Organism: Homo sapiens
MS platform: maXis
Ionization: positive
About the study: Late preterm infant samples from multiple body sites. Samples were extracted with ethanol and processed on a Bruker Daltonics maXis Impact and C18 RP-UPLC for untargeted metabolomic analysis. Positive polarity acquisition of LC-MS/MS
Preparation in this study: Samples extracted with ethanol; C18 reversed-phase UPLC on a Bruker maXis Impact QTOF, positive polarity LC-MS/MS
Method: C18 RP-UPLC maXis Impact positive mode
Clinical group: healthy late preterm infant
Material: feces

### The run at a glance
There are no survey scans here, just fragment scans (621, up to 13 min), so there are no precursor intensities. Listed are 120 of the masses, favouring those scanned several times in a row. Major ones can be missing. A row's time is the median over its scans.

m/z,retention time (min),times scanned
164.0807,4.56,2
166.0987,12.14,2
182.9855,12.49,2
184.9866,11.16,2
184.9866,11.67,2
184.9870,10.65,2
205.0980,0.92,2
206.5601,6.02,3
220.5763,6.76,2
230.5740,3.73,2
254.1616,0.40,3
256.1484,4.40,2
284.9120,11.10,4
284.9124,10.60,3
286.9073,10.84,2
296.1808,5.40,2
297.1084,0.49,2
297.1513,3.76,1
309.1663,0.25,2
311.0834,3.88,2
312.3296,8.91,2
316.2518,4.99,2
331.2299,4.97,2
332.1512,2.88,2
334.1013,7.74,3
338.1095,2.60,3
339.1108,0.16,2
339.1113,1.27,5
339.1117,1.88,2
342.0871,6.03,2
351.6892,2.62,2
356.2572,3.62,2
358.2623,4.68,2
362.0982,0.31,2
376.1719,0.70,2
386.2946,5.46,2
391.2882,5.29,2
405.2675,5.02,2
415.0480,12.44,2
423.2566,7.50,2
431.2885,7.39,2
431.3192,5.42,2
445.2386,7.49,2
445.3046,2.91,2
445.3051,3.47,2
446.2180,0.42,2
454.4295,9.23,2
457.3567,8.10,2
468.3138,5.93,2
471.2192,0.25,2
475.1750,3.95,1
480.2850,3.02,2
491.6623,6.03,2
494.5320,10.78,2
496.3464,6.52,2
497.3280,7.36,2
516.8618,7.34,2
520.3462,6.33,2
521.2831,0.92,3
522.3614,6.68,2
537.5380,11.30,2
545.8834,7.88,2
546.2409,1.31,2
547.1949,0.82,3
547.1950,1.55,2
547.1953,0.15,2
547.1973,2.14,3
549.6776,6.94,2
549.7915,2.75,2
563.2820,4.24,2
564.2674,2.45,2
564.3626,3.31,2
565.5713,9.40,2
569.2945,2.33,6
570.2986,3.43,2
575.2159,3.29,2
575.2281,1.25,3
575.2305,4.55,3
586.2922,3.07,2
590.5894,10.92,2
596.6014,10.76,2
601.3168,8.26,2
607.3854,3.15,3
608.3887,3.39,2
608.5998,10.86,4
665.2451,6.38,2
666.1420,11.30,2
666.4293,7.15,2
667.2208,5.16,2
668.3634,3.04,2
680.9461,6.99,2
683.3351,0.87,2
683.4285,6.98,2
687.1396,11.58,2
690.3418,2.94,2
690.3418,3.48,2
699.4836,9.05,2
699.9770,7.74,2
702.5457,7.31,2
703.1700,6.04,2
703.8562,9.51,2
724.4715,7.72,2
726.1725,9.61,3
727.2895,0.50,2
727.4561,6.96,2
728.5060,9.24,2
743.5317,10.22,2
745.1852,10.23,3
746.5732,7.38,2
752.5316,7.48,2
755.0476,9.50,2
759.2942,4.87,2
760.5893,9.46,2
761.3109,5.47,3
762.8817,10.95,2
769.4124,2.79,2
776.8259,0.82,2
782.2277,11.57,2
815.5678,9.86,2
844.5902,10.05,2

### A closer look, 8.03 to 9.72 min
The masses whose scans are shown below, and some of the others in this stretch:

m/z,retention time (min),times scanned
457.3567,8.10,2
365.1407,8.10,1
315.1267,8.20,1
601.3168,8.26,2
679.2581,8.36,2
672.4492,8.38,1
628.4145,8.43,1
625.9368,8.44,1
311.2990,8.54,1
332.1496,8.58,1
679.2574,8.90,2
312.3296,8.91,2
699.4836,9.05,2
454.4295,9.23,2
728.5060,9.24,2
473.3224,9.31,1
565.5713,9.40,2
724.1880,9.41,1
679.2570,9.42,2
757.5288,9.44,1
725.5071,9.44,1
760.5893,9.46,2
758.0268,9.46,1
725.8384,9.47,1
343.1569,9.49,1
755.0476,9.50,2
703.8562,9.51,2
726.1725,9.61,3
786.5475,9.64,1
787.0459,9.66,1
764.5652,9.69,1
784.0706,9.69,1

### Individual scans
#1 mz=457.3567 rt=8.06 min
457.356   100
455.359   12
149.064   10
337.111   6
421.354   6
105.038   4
Best ion formula, uncertain: C30H47O3+. What was isolated is the M+2 isotope of that ion.

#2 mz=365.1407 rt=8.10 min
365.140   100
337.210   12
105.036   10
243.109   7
Best ion formula, uncertain: C20H22NaO5+. A better scan would help confirm this.

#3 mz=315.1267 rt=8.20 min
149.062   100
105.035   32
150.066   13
[M+H]+ of C18H18O5; probably Diethylene glycol dibenzoate, O=C(OCCOCCOC(=O)c1ccccc1)c1ccccc1 or a near isomer. (p = 0.89).
Candidates for C18H18O5 [M+H]+, with the chance of each: Diethylene glycol dibenzoate, O=C(OCCOCCOC(=O)c1ccccc1)c1ccccc1 (0.44); other (0.56)
Peak formulas, by exact mass: m/z 149.062 C9H9O2+; m/z 105.035 C7H5O+

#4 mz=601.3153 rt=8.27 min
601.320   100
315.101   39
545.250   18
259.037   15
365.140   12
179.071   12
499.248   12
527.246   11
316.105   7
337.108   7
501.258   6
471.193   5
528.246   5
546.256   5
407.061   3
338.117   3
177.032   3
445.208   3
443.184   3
Ion C28H51NaO10P+, likely [M+Na]+ of C28H51O10P; structure open. A better scan would help confirm this. (p = 0.77).
Peak formulas, by exact mass: m/z 601.320 precursor; m/z 545.250 C24H43NaO10P+ (loss of C4H8); m/z 527.246 C24H41NaO9P+ (loss of C4H10O); m/z 501.258 C23H43NaO8P+; m/z 443.184 C19H33NaO8P+

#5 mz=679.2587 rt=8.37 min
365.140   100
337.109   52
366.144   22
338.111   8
Ranked ion formulas (unconfirmed): C33H43O15+, score 0.43; C31H44NaO15+, score 0.11. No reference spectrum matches.

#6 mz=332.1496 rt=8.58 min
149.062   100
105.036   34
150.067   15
Diethylene glycol dibenzoate, O=C(OCCOCCOC(=O)c1ccccc1)c1ccccc1; C18H18O5, [M+NH4]+. No standard was run. (p = 0.97). Likely class: Benzene and substituted derivatives.
Candidates for C18H18O5 [M+NH4]+, with the chance of each: Diethylene glycol dibenzoate, O=C(OCCOCCOC(=O)c1ccccc1)c1ccccc1 (0.97); other (0.03)
Peak formulas, by exact mass: m/z 149.062 C9H9O2+; m/z 105.036 C7H5O+ benzoyl

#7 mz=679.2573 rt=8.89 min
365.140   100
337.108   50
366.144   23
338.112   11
Ranked ion formulas (unconfirmed): C33H43O15+, score 0.30; C28H43N2O17+, score 0.11. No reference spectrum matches.

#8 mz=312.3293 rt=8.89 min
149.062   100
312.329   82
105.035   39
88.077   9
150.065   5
Ion formula C20H42NO+; adduct and structure open. A better scan would help confirm this.

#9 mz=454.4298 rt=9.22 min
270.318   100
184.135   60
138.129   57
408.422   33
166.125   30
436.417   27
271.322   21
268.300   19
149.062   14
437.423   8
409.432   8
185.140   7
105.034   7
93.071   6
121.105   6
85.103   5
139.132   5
Tentatively 10-(octadecylamino)-10-oxodecanoic acid, CCCCCCCCCCCCCCCCCCNC(=O)CCCCCCCCC(=O)O or a related isomer (C28H55NO3, [M+H]+). (p = 0.63). Likely class: Fatty Acyls. A better scan would help confirm this.
Peak formulas, by exact mass: m/z 436.417 C28H54NO2+ (loss of H2O); m/z 408.422 C27H54NO+ (loss of CH2O2); m/z 270.318 C18H40N+; m/z 268.300 C18H38N+; m/z 184.135 C10H18NO2+; m/z 166.125 C10H16NO+; m/z 138.129 C9H16N+; m/z 105.034 C7H5O+; m/z 93.071 C7H9+; m/z 85.103 C6H13+

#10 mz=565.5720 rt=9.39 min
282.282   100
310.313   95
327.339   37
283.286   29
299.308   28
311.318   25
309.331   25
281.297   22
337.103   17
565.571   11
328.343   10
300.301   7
[M+H]+ of C36H72N2O2; probably N-[2-(hexadecanoylamino)ethyl]octadecanamide, CCCCCCCCCCCCCCCCCC(=O)NCCNC(=O)CCCCCCCCCCCCCCC or a near isomer. (p = 0.73). Likely class: Fatty Acyls.
Peak formulas, by exact mass: m/z 565.571 precursor; m/z 327.339 C20H43N2O+; m/z 310.313 C20H40NO+; m/z 309.331 C20H41N2+; m/z 299.308 C18H39N2O+; m/z 282.282 C18H36NO+; m/z 281.297 C18H37N2+

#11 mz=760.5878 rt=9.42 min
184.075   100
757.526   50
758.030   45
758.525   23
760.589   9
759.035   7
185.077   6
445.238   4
phosphatidylcholine; PC 34:1; C42H82NO8P; [M+H]+.

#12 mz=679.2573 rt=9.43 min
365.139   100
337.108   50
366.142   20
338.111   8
Ranked ion formulas (unconfirmed): C33H43O15+, score 0.30; C28H43N2O17+, score 0.10; C31H44NaO15+, score 0.09. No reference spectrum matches.

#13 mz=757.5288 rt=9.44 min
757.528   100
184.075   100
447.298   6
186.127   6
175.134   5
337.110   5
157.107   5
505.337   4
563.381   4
Best ion formula, uncertain: C42H75N2NaO6P+. Another ion of the same compound would help confirm this. (p = 0.84).
Peak formulas, by exact mass: m/z 757.528 precursor; m/z 186.127 C11H17NNa+; m/z 175.134 C9H19O3+

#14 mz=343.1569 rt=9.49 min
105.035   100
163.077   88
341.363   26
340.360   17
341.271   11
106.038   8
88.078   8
[M+H]+ of C20H22O5; best candidate, uncertain: Di(propylene glycol) dibenzoate, CC(COCC(C)OC(=O)c1ccccc1)OC(=O)c1ccccc1. (p = 0.58). Likely class: Benzene and substituted derivatives.
Candidates for C20H22O5 [M+H]+, with the chance of each: Di(propylene glycol) dibenzoate, CC(COCC(C)OC(=O)c1ccccc1)OC(=O)c1ccccc1 (0.58); 2-(2-benzoyloxypropoxy)propyl benzoate, CC(COC(=O)c1ccccc1)OCC(C)OC(=O)c1ccccc1 (0.11); 3-(3-benzoyloxypropoxy)propyl benzoate, O=C(OCCCOCCCOC(=O)c1ccccc1)c1ccccc1 (0.10); 2-(1-benzoyloxypropan-2-yloxy)propyl benzoate, CC(COC(=O)c1ccccc1)OC(C)COC(=O)c1ccccc1 (0.09); other (0.12)
Peak formulas, by exact mass: m/z 163.077 C10H11O2+; m/z 105.035 C7H5O+

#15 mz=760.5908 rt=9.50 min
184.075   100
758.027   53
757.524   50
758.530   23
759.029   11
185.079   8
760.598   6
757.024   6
Best ion formula, uncertain: C42H83NO8P+. Much of the strong signal is not assigned to this ion.

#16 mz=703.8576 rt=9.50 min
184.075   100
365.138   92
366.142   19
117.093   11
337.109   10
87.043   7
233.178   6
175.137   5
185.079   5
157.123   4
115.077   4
Fragments with one fitting formula: 117.093 C6H13O2+, 87.043 C4H7O2+. Formula: undetermined. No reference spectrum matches.

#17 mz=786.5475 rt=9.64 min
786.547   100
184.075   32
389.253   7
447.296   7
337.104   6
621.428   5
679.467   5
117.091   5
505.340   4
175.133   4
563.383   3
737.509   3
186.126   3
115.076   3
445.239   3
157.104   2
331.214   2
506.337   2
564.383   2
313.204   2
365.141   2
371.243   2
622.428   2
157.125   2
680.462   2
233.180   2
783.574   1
Best ion formula, uncertain: C44H78NNaO7P+. Another ion of the same compound would help confirm this. (p = 0.75).
Peak formulas, by exact mass: m/z 786.547 precursor; m/z 506.337 C27H50NNaO4P+; m/z 186.126 C11H17NNa+; m/z 175.133 C9H19O3+; m/z 157.125 C9H17O2+; m/z 117.091 C6H13O2+; m/z 115.076 C6H11O2+

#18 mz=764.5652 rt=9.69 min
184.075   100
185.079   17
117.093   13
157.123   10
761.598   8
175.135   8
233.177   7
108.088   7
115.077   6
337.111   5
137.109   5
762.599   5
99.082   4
Ion C44H79NO7P+, likely [M+H]+ of C44H78NO7P; structure open. (p = 0.79). Likely class: Glycerophospholipids.
Peak formulas, by exact mass: m/z 233.177 C12H25O4+; m/z 175.135 C9H19O3+; m/z 157.123 C9H17O2+; m/z 117.093 C6H13O2+; m/z 115.077 C6H11O2+; m/z 99.082 C6H11O+

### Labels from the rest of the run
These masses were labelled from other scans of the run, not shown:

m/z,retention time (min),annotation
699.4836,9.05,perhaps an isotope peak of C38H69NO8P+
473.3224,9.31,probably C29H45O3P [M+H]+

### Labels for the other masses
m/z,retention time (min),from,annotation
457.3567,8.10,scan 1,perhaps an isotope peak of C30H47O3+
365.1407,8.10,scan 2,tentatively C20H22NaO5+
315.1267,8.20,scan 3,"likely Diethylene glycol dibenzoate or an isomer, C18H18O5 [M+H]+, usually a lab contaminant"
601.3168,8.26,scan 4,probably C28H51O10P [M+Na]+
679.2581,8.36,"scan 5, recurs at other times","unknown (perhaps background, or a peak's tail)"
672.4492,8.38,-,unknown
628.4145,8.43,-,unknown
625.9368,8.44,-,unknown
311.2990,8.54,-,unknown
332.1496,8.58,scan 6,"Diethylene glycol dibenzoate, C18H18O5 [M+NH4]+, usually a lab contaminant"
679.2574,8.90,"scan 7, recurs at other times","unknown (perhaps background, or a peak's tail)"
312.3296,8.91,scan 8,probably C20H42NO+
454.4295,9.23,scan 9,"tentatively 10-(octadecylamino)-10-oxodecanoic acid or an isomer, C28H55NO3 [M+H]+, usually a lab contaminant"
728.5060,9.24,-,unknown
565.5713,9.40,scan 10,"likely N-[2-(hexadecanoylamino)ethyl]octadecanamide or an isomer, C36H72N2O2 [M+H]+, usually a lab contaminant"
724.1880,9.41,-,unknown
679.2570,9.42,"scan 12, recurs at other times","unknown (perhaps background, or a peak's tail)"
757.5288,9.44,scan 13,tentatively C42H75N2NaO6P+
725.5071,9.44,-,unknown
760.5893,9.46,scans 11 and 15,"PC 34:1, C42H82NO8P [M+H]+"
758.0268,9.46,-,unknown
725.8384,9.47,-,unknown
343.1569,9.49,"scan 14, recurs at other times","tentatively Di(propylene glycol) dibenzoate, C20H22O5 [M+H]+, usually a lab contaminant (perhaps background, or a peak's tail)"
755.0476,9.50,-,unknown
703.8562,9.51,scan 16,unknown
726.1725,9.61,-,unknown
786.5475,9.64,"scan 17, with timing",probably [M+Na]+ of the molecule that gives 764.5652 (C44H78NO7P)
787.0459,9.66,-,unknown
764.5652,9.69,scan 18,probably C44H78NO7P [M+H]+
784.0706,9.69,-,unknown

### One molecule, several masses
- At 9.69 min, 2 masses probably come from one molecule, C44H78NO7P: 764.5652 [M+H]+ and 786.5475 [M+Na]+.